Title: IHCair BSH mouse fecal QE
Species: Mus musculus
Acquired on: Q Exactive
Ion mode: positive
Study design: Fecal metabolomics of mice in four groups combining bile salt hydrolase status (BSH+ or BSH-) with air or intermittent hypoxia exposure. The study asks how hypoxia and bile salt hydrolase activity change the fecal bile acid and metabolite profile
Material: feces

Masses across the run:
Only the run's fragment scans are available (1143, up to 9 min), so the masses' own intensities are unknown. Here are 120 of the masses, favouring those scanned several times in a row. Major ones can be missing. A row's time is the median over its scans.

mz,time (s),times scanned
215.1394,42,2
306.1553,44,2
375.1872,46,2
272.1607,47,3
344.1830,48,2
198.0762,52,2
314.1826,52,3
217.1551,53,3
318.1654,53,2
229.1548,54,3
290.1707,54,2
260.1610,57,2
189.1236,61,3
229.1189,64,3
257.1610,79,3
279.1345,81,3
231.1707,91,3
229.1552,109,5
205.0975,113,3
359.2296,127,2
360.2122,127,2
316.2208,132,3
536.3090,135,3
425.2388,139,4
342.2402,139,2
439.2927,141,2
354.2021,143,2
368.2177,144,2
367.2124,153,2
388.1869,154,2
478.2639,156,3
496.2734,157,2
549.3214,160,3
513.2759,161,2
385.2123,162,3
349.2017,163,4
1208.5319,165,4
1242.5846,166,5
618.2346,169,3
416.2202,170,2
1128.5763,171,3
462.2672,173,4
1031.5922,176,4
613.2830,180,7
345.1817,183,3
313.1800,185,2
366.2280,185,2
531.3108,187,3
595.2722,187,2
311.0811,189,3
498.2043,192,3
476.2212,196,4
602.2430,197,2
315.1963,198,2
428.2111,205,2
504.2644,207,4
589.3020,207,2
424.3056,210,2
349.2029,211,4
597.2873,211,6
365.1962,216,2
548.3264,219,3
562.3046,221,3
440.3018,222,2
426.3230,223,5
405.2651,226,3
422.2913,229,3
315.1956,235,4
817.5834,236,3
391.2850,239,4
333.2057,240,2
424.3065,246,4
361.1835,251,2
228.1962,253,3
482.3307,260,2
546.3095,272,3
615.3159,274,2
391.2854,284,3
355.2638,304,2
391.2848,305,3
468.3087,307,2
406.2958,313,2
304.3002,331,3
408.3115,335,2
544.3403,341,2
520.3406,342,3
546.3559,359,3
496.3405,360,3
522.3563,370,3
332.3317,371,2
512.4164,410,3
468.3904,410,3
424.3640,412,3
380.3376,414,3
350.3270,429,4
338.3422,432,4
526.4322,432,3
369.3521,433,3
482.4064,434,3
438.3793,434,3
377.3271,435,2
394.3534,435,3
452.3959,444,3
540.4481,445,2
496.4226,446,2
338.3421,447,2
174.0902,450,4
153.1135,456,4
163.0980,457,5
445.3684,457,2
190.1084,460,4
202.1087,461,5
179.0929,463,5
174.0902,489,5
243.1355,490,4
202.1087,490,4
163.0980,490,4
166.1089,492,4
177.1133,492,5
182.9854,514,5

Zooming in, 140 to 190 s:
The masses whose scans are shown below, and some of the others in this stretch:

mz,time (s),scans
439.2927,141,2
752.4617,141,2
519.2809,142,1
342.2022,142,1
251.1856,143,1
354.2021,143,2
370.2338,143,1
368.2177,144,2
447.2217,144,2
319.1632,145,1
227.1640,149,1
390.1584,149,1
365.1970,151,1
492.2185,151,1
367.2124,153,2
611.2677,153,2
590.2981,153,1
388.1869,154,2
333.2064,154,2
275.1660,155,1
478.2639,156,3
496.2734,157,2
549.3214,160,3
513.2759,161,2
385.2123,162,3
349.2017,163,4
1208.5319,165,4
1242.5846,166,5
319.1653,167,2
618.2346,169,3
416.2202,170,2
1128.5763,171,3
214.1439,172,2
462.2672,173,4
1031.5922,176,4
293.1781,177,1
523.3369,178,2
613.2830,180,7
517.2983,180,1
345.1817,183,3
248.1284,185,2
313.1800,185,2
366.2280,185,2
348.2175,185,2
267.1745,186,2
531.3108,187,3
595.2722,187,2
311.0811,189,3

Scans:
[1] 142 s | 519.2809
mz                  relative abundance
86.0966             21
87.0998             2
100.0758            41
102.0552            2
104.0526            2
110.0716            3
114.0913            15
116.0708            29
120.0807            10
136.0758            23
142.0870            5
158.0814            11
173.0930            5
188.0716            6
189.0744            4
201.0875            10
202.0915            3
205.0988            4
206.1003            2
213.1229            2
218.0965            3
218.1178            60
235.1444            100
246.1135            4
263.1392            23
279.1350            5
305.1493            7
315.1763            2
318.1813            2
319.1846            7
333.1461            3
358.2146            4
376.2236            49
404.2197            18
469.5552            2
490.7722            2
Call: Likely formula C26H38N4O7 ([M+H]+, ion C26H39N4O7+). Confidence 0.95.
Peaks:
  m/z 376.2236 C20H30N3O4+ (loss of C6H9NO3)
  m/z 305.1493 C16H21N2O4+
  m/z 279.1350 C14H19N2O4+
  m/z 263.1392 C14H19N2O3+
  m/z 235.1444 C13H19N2O2+
  m/z 218.1178 C13H16NO2+
  m/z 201.0875 C8H13N2O4+
  m/z 188.0716 C11H10NO2+
  m/z 173.0930 C7H13N2O3+
  m/z 158.0814 C7H12NO3+
  m/z 142.0870 C7H12NO2+
  m/z 136.0758 C8H10NO+
  m/z 120.0807 C8H10N+
  m/z 116.0708 C5H10NO2+
  m/z 114.0913 C6H12NO+
  m/z 100.0758 C5H10NO+
  m/z 86.0966 C5H12N+

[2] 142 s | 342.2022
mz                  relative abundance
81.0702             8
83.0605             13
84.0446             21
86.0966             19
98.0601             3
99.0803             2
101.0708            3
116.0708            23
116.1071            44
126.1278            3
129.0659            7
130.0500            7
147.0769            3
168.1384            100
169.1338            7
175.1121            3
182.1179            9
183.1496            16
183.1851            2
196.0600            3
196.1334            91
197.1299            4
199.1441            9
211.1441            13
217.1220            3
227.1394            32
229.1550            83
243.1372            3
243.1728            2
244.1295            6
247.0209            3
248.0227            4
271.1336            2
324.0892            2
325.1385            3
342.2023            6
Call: Likely formula C16H27N3O5 ([M+H]+, ion C16H28N3O5+). Confidence 0.95.
Possible structures for C16H27N3O5 [M+H]+ (probability):
  CC(C)CCC(=O)NC(CCC(N)=O)C(=O)N1CCCC1C(=O)O (in silico), p=0.13
  something else, p=0.87
Peaks:
  m/z 342.2023 C16H28N3O5+ (precursor)
  m/z 244.1295 C10H18N3O4+ (loss of C6H10O)
  m/z 229.1550 C11H21N2O3+ (loss of C5H7NO2)
  m/z 227.1394 C11H19N2O3+ (loss of C5H9NO2)
  m/z 211.1441 C11H19N2O2+ (loss of C5H9NO3)
  m/z 199.1441 C10H19N2O2+ (loss of C6H9NO3)
  m/z 196.1334 C11H18NO2+ (loss of C5H10N2O3)
  m/z 183.1496 C10H19N2O+ (loss of C6H9NO4)
  m/z 182.1179 C10H16NO2+ (loss of C6H12N2O3)
  m/z 169.1338 C9H17N2O+ (loss of C7H11NO4)
  m/z 168.1384 C10H18NO+ (loss of C6H10N2O4)
  m/z 130.0500 C5H8NO3+
  m/z 129.0659 C5H9N2O2+
  m/z 116.1071 C6H14NO+
  m/z 116.0708 C5H10NO2+
  m/z 86.0966 C5H12N+
  m/z 84.0446 C4H6NO+
  m/z 83.0605 C4H7N2+
  m/z 81.0702 C6H9+

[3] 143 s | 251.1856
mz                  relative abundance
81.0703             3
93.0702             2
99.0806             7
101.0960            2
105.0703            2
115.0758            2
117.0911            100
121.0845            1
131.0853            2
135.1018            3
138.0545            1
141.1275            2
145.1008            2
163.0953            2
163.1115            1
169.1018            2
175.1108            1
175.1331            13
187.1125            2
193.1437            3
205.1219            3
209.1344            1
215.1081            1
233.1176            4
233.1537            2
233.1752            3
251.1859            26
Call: Likely formula C12H26O5 ([M+H]+, ion C12H27O5+). Confidence 0.98.
Possible structures for C12H26O5 [M+H]+ (probability):
  CC(O)COCC(C)OC(C)COCC(C)O, p=0.29
  Tetrapropylene glycol, CC(O)COC(C)COC(C)COC(C)CO, p=0.18
  CC(O)COC(C)COCC(C)OCC(C)O, p=0.17
  1-[2-[2-(2-hydroxypropoxy)propoxy]propoxy]propan-2-ol, CC(O)COCC(C)OCC(C)OCC(C)O, p=0.09
  3-[3-[3-(3-hydroxypropoxy)propoxy]propoxy]propan-1-ol, OCCCOCCCOCCCOCCCO, p=0.09
  something else, p=0.18
Peaks:
  m/z 251.1859 C12H27O5+ (precursor)
  m/z 175.1331 C9H19O3+ (loss of C3H8O2)
  m/z 117.0911 C6H13O2+ (loss of C6H14O3)
  m/z 99.0806 C6H11O+

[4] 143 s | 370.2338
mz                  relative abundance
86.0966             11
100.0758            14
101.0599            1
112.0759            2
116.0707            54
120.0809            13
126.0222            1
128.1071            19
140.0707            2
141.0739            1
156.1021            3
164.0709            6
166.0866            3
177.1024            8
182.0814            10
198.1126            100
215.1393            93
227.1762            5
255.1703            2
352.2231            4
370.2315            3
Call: Likely formula C18H31N3O5 ([M+H]+, ion C18H32N3O5+). Confidence 0.98.
Peaks:
  m/z 370.2315 C18H32N3O5+ (precursor)
  m/z 227.1762 C12H23N2O2+ (loss of C6H9NO3)
  m/z 215.1393 C10H19N2O3+ (loss of C8H13NO2)
  m/z 198.1126 C10H16NO3+ (loss of C8H16N2O2)
  m/z 182.0814 C9H12NO3+ (loss of C9H20N2O2)
  m/z 177.1024 C10H13N2O+ (loss of C8H19NO4)
  m/z 164.0709 C9H10NO2+
  m/z 128.1071 C7H14NO+
  m/z 120.0809 C8H10N+
  m/z 116.0707 C5H10NO2+
  m/z 100.0758 C5H10NO+
  m/z 86.0966 C5H12N+

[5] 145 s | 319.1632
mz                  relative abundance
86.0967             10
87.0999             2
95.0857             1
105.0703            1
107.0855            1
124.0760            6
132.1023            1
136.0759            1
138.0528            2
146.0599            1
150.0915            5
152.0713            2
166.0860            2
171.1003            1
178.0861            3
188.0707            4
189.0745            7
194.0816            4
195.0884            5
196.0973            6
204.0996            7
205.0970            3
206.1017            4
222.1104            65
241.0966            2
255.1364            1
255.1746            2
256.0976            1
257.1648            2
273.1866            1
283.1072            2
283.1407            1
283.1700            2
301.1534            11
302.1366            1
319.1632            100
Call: Likely formula C15H24N2O4 ([M+Na]+, ion C15H24N2NaO4+). This scan alone may not settle the call. Confidence 0.90.
Peaks:
  m/z 319.1632 C15H24N2NaO4+ (precursor)
  m/z 301.1534 C15H22N2NaO3+ (loss of H2O)
  m/z 222.1104 C10H17NNaO3+ (loss of C5H7NO)
  m/z 205.0970 C11H13N2O2+
  m/z 204.0996 C10H15NNaO2+ (loss of C5H9NO2)
  m/z 196.0973 C10H14NO3+ (loss of C5H10NNaO)
  m/z 194.0816 C10H12NO3+ (loss of C5H12NNaO)
  m/z 178.0861 C10H12NO2+ (loss of C5H12NNaO2)
  m/z 150.0915 C9H12NO+ (loss of C6H12NNaO3)
  m/z 124.0760 C7H10NO+ (loss of C8H14NNaO3)
  m/z 86.0967 C5H12N+

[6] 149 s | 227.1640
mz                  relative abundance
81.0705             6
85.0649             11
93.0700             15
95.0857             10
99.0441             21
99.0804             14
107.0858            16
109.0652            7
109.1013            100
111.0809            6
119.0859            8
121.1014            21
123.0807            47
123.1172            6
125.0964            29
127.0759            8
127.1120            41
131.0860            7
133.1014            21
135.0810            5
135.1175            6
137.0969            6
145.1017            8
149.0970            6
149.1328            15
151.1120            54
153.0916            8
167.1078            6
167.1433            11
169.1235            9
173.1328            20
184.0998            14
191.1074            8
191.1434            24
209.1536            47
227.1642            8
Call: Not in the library, but it fragments like 7-methylidene-10-oxo-4-propan-2-ylundec-5-enoic acid (C=C(C=CC(CCC(=O)O)C(C)C)CCC(C)=O) offset by -26.0157 = -C2H2. Formula C13H22O3, [M+H]+. Treat the relationship as a lead only.
Peaks:
  m/z 227.1642 C13H23O3+ (precursor)
  m/z 209.1536 C13H21O2+ (loss of H2O)
  m/z 191.1434 C13H19O+ (loss of 2 H2O)
  m/z 173.1328 C13H17+ (loss of 3 H2O)
  m/z 169.1235 C10H17O2+ (loss of C3H6O)
  m/z 167.1433 C11H19O+ (loss of C2H4O2)
  m/z 153.0916 C9H13O2+ (loss of C4H10O)
  m/z 151.1120 C10H15O+ (loss of C3H8O2)
  m/z 149.1328 C11H17+ (loss of C2H6O3)
  m/z 149.0970 C10H13O+
  m/z 137.0969 C9H13O+ (loss of C4H10O2)
  m/z 135.1175 C10H15+ (loss of C3H8O3)
  m/z 133.1014 C10H13+
  m/z 131.0860 C10H11+
  m/z 127.1120 C8H15O+ (loss of C5H8O2)
  m/z 127.0759 C7H11O2+ (loss of C6H12O)
  m/z 123.1172 C9H15+ (loss of C4H8O3)
  m/z 123.0807 C8H11O+ (loss of C5H12O2)
  m/z 121.1014 C9H13+ (loss of C4H10O3)
  m/z 119.0859 C9H11+
  m/z 111.0809 C7H11O+ (loss of C6H12O2)
  m/z 109.1013 C8H13+ (loss of C5H10O3)
  m/z 109.0652 C7H9O+ (loss of C6H14O2)
  m/z 107.0858 C8H11+ (loss of C5H12O3)
  m/z 99.0441 C5H7O2+ (loss of C8H16O)
  m/z 95.0857 C7H11+ (loss of C6H12O3)
  m/z 93.0700 C7H9+ (loss of C6H14O3)
  m/z 85.0649 C5H9O+ (loss of C8H14O2)
  m/z 81.0705 C6H9+ (loss of C7H14O3)

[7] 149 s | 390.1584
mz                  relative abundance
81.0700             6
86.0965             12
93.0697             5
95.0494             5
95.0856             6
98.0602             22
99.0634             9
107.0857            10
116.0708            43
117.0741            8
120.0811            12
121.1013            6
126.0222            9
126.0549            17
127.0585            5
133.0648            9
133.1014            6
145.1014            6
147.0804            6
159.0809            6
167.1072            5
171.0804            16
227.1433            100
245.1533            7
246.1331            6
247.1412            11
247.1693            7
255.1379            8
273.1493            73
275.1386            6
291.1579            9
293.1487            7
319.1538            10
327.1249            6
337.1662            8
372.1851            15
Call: Small ions: 167.1072 C10H15O2+, 145.1014 C11H13+, 133.1014 C10H13+, 126.0549 C6H8NO2+, 121.1013 C9H13+, 120.0811 C8H10N+, 116.0708 C5H10NO2+, 107.0857 C8H11+, 98.0602 C5H8NO+, 95.0856 C7H11+, 95.0494 C6H7O+, 93.0697 C7H9+, 86.0965 C5H12N+, 81.0700 C6H9+. Tentative formulas, best first: C19H25N3O4P+ 0.48. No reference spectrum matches.

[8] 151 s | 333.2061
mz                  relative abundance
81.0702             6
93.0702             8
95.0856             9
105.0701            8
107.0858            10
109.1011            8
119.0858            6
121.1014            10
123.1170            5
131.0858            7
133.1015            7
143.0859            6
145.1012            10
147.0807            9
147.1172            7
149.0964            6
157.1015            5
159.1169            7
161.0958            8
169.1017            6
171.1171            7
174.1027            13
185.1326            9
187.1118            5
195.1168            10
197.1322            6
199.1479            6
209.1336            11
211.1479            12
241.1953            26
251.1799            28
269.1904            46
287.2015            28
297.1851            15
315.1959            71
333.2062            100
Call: Likely formula C20H28O4 ([M+H]+, ion C20H29O4+). Confidence 0.91.
Peaks:
  m/z 333.2062 C20H29O4+ (precursor)
  m/z 315.1959 C20H27O3+ (loss of H2O)
  m/z 297.1851 C20H25O2+ (loss of 2 H2O)
  m/z 287.2015 C19H27O2+ (loss of CH2O2)
  m/z 269.1904 C19H25O+ (loss of CH2O2 + H2O)
  m/z 251.1799 C19H23+
  m/z 241.1953 C18H25+ (loss of C2H4O4)
  m/z 211.1479 C16H19+ (loss of C4H10O4)
  m/z 199.1479 C15H19+ (loss of C5H10O4)
  m/z 197.1322 C15H17+ (loss of C5H12O4)
  m/z 187.1118 C13H15O+ (loss of C7H14O3)
  m/z 185.1326 C14H17+ (loss of C6H12O4)
  m/z 171.1171 C13H15+ (loss of C7H14O4)
  m/z 169.1017 C13H13+ (loss of C7H16O4)
  m/z 161.0958 C11H13O+ (loss of C9H16O3)
  m/z 159.1169 C12H15+ (loss of C8H14O4)
  m/z 157.1015 C12H13+ (loss of C8H16O4)
  m/z 149.0964 C10H13O+ (loss of C10H16O3)
  m/z 147.1172 C11H15+ (loss of C9H14O4)
  m/z 147.0807 C10H11O+ (loss of C10H18O3)
  m/z 145.1012 C11H13+ (loss of C9H16O4)
  m/z 143.0859 C11H11+ (loss of C9H18O4)
  m/z 133.1015 C10H13+
  m/z 131.0858 C10H11+
  m/z 123.1170 C9H15+
  m/z 121.1014 C9H13+
  m/z 119.0858 C9H11+
  m/z 109.1011 C8H13+
  m/z 107.0858 C8H11+
  m/z 105.0701 C8H9+
  m/z 95.0856 C7H11+
  m/z 93.0702 C7H9+
  m/z 81.0702 C6H9+

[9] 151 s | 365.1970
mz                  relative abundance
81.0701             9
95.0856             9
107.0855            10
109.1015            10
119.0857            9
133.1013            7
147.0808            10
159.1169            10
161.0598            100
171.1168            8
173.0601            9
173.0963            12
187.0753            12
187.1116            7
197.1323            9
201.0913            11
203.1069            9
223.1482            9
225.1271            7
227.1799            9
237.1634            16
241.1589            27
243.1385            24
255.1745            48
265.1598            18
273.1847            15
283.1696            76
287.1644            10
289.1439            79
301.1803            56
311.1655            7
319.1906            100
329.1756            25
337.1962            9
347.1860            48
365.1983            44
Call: Likely formula C20H28O6 ([M+H]+, ion C20H29O6+). Confidence 0.92.
Peaks:
  m/z 365.1983 C20H29O6+ (precursor)
  m/z 347.1860 C20H27O5+ (loss of H2O)
  m/z 329.1756 C20H25O4+ (loss of 2 H2O)
  m/z 319.1906 C19H27O4+ (loss of CH2O2)
  m/z 311.1655 C20H23O3+ (loss of 3 H2O)
  m/z 301.1803 C19H25O3+ (loss of CH2O2 + H2O)
  m/z 289.1439 C17H21O4+ (loss of C3H8O2)
  m/z 287.1644 C18H23O3+ (loss of C2H6O3)
  m/z 283.1696 C19H23O2+
  m/z 273.1847 C18H25O2+ (loss of C2H4O4)
  m/z 265.1598 C19H21O+
  m/z 255.1745 C18H23O+ (loss of C2H6O5)
  m/z 243.1385 C16H19O2+ (loss of C4H10O4)
  m/z 241.1589 C17H21O+ (loss of C3H8O5)
  m/z 237.1634 C18H21+
  m/z 227.1799 C17H23+ (loss of C3H6O6)
  m/z 223.1482 C17H19+
  m/z 203.1069 C13H15O2+ (loss of C7H14O4)
  m/z 201.0913 C13H13O2+ (loss of C7H16O4)
  m/z 197.1323 C15H17+ (loss of C5H12O6)
  m/z 187.1116 C13H15O+ (loss of C7H14O5)
  m/z 187.0753 C12H11O2+ (loss of C8H18O4)
  m/z 173.0963 C12H13O+ (loss of C8H16O5)
  m/z 173.0601 C11H9O2+ (loss of C9H20O4)
  m/z 171.1168 C13H15+ (loss of C7H14O6)
  m/z 161.0598 C10H9O2+
  m/z 159.1169 C12H15+
  m/z 147.0808 C10H11O+
  m/z 133.1013 C10H13+
  m/z 119.0857 C9H11+
  m/z 109.1015 C8H13+
  m/z 107.0855 C8H11+
  m/z 95.0856 C7H11+
  m/z 81.0701 C6H9+

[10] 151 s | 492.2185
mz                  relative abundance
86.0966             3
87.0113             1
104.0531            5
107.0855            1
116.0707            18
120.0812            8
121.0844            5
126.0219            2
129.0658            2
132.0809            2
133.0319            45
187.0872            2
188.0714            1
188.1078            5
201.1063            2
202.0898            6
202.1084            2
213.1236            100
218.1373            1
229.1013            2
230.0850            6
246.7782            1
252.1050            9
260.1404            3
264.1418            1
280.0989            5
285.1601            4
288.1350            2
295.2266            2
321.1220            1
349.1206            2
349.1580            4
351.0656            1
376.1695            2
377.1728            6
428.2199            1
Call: Small ions: 120.0812 C8H10N+, 116.0707 C5H10NO2+. No confident formula. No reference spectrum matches.

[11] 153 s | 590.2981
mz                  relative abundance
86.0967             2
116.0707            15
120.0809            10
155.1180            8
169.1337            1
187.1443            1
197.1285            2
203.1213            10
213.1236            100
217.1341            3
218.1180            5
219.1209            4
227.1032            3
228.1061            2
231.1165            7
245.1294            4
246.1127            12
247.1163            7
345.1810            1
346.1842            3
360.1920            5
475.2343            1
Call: Likely formula C29H43N5O6S ([M+H]+, ion C29H44N5O6S+). Confidence 0.96. Likely class: Polypeptides.
Possible structures for C29H43N5O6S [M+H]+ (probability):
  CSCCC(NC(=O)C(N)C(C)C)C(=O)NC(Cc1ccccc1)C(=O)N1CCCC1C(=O)N1CCCC1C(=O)O (in silico), p=0.20
  something else, p=0.80
Peaks:
  m/z 246.1127 C14H16NO3+
  m/z 245.1294 C14H17N2O2+
  m/z 218.1180 C13H16NO2+
  m/z 213.1236 C10H17N2O3+
  m/z 203.1213 C9H19N2OS+
  m/z 155.1180 C8H15N2O+
  m/z 120.0809 C8H10N+
  m/z 116.0707 C5H10NO2+

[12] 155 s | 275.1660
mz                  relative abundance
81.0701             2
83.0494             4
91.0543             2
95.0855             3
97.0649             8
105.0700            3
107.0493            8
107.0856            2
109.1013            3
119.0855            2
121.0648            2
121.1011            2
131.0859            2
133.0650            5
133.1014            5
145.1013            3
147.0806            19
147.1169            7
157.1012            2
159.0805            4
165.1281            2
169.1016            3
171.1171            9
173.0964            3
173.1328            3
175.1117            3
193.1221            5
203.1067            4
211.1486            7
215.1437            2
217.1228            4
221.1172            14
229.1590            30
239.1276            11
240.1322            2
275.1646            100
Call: Likely formula C17H22O3 ([M+H]+, ion C17H23O3+). Confidence 0.79.
Possible structures for C17H22O3 [M+H]+ (probability):
  Podocarpic acid, CC1(C(=O)O)CCCC2(C)c3cc(O)ccc3CCC12, p=0.41
  CC12CCCC3(OC1=O)C2CC=C1CC(=O)CCC13C, p=0.07
  CC12CCC(=O)C=C1CCC1C2=CCCC1(C)C(=O)O, p=0.05
  13-Hydroxy-8,11,13-podocarpatrien-18-oic acid, CC1(C(=O)O)CCCC2(C)c3ccc(O)cc3CCC12, p=0.03
  something else, p=0.44
Peaks:
  m/z 275.1646 C17H23O3+ (precursor)
  m/z 229.1590 C16H21O+ (loss of CH2O2)
  m/z 221.1172 C13H17O3+ (loss of C4H6)
  m/z 217.1228 C14H17O2+ (loss of C3H6O)
  m/z 215.1437 C15H19O+ (loss of C2H4O2)
  m/z 211.1486 C16H19+ (loss of CH2O2 + H2O)
  m/z 203.1067 C13H15O2+ (loss of C4H8O)
  m/z 193.1221 C12H17O2+ (loss of C5H6O)
  m/z 175.1117 C12H15O+ (loss of C5H8O2)
  m/z 173.1328 C13H17+ (loss of C4H6O3)
  m/z 173.0964 C12H13O+ (loss of C5H10O2)
  m/z 171.1171 C13H15+ (loss of C4H8O3)
  m/z 169.1016 C13H13+ (loss of C4H10O3)
  m/z 165.1281 C11H17O+ (loss of C6H6O2)
  m/z 159.0805 C11H11O+ (loss of C6H12O2)
  m/z 157.1012 C12H13+ (loss of C5H10O3)
  m/z 147.1169 C11H15+ (loss of C6H8O3)
  m/z 147.0806 C10H11O+ (loss of C7H12O2)
  m/z 145.1013 C11H13+ (loss of C6H10O3)
  m/z 133.1014 C10H13+ (loss of C7H10O3)
  m/z 133.0650 C9H9O+ (loss of C8H14O2)
  m/z 131.0859 C10H11+ (loss of C7H12O3)
  m/z 121.1011 C9H13+ (loss of C8H10O3)
  m/z 121.0648 C8H9O+ (loss of C9H14O2)
  m/z 119.0855 C9H11+ (loss of C8H12O3)
  m/z 109.1013 C8H13+ (loss of C9H10O3)
  m/z 107.0856 C8H11+ (loss of C9H12O3)
  m/z 107.0493 C7H7O+ (loss of C10H16O2)
  m/z 105.0700 C8H9+ (loss of C9H14O3)
  m/z 97.0649 C6H9O+ (loss of C11H14O2)
  m/z 95.0855 C7H11+ (loss of C10H12O3)
  m/z 91.0543 C7H7+ (loss of C10H16O3)
  m/z 83.0494 C5H7O+ (loss of C12H16O2)
  m/z 81.0701 C6H9+ (loss of C11H14O3)

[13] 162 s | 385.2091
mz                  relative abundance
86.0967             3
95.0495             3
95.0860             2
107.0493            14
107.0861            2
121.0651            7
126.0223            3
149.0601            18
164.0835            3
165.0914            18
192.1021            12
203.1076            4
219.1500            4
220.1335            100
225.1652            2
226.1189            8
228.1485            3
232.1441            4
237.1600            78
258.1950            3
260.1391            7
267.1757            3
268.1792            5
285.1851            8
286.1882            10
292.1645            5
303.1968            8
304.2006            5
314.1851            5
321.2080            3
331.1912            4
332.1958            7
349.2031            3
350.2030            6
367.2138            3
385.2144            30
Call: Small ions: 121.0651 C8H9O+, 107.0493 C7H7O+. No confident formula. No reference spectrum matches.

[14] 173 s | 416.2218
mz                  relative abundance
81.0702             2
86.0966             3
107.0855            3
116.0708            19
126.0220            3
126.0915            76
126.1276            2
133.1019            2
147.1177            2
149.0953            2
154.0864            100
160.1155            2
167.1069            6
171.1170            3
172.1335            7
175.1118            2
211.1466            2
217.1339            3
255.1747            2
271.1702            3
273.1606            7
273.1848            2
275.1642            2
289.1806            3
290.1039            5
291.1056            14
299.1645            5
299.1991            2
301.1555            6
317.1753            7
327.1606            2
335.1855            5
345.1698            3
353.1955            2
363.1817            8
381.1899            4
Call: Small ions: 172.1335 C9H18NO2+, 154.0864 C8H12NO2+, 126.0915 C7H12NO+, 116.0708 C5H10NO2+. Tentative formulas, best first: C19H34N3O5S+ 0.48. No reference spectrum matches.

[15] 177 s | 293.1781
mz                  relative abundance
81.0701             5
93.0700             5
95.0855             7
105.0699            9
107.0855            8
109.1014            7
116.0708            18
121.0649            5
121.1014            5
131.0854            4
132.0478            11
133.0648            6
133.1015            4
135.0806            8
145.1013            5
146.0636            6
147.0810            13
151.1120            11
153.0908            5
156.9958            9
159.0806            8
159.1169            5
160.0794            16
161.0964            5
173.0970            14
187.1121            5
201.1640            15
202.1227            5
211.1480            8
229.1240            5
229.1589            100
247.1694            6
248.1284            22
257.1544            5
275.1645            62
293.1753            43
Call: Small ions: 159.1169 C12H15+, 121.1014 C9H13+, 109.1014 C8H13+, 107.0855 C8H11+, 105.0699 C8H9+, 95.0855 C7H11+, 81.0701 C6H9+. No confident formula. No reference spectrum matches.

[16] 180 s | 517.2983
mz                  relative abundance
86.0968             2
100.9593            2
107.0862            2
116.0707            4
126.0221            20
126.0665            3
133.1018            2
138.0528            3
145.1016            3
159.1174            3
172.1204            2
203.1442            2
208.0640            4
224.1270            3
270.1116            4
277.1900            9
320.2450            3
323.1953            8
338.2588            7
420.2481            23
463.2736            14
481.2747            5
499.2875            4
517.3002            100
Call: Tentative composition C25H42N4NaO6+. Confidence 0.68.
Peaks:
  m/z 517.3002 C25H42N4NaO6+ (precursor)
  m/z 499.2875 C25H40N4NaO5+ (loss of H2O)
  m/z 338.2588 C22H32N3+
  m/z 323.1953 C15H28N2NaO4+ (loss of C10H14N2O2)
  m/z 277.1900 C14H26N2NaO2+
  m/z 208.0640 C13H8N2O+•
  m/z 203.1442 C14H19O+
  m/z 159.1174 C12H15+
  m/z 145.1016 C11H13+
  m/z 138.0528 C5H9NNaO2+
  m/z 133.1018 C10H13+
  m/z 126.0665 C5H8N3O+
  m/z 116.0707 C5H10NO2+
  m/z 107.0862 C8H11+
  m/z 86.0968 C5H12N+

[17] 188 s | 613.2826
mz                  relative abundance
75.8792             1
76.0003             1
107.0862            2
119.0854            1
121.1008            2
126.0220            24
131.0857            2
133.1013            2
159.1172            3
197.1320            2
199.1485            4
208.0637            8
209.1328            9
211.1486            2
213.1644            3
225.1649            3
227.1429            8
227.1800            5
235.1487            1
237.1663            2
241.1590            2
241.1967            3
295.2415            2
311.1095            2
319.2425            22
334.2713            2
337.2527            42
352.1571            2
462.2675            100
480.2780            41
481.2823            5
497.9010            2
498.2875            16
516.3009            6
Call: Composition C26H49N2O10S2+; not identified further.

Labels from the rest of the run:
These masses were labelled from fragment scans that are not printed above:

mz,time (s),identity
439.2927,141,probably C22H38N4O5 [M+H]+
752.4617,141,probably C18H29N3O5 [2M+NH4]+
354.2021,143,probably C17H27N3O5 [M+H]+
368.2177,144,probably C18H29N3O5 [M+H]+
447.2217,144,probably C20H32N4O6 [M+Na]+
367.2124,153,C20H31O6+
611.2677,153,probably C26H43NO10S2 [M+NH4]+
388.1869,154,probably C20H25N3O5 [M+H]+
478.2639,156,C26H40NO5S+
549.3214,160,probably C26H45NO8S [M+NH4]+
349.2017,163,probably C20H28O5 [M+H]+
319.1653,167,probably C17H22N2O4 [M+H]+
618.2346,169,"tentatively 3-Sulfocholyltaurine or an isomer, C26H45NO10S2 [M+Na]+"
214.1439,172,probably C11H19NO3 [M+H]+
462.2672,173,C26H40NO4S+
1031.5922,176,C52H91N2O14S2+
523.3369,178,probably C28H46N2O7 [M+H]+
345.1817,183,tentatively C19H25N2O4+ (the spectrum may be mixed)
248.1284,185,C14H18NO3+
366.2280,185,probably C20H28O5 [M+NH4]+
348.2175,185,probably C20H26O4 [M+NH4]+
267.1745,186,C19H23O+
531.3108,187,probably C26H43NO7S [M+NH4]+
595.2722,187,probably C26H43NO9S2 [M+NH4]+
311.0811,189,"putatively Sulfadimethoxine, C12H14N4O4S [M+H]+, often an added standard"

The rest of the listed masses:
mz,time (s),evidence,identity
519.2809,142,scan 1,probably C26H38N4O7 [M+H]+
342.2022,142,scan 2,probably C16H27N3O5 [M+H]+
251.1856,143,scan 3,probably C12H26O5 [M+H]+
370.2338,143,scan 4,probably C18H31N3O5 [M+H]+
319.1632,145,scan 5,probably C15H24N2O4 [M+Na]+
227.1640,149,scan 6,probably C13H22O3 [M+H]+
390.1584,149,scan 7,unknown
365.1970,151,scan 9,probably C20H28O6 [M+H]+
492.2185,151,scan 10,unknown
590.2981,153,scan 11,probably C29H43N5O6S [M+H]+
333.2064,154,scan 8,probably C20H28O4 [M+H]+
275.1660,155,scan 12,probably C17H22O3 [M+H]+
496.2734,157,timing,probably [M+H-2H2O]+ of the molecule that gives 549.3214 (C26H45NO8S)
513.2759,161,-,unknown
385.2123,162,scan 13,unknown
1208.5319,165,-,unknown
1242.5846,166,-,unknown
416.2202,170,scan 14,unknown
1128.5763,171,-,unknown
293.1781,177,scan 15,unknown
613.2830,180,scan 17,probably C26H49N2O10S2+
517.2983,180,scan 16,tentatively C25H42N4NaO6+
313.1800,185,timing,probably [M+H-2H2O]+ of the molecule that gives 366.2280 (C20H28O5)

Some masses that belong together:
- At 160 s, 2 masses probably come from one molecule, C26H45NO8S: 549.3214 [M+NH4]+ and 496.2734 [M+H-2H2O]+.
- At 185 s, 2 masses probably come from one molecule, C20H28O5: 366.2280 [M+NH4]+ and 313.1800 [M+H-2H2O]+.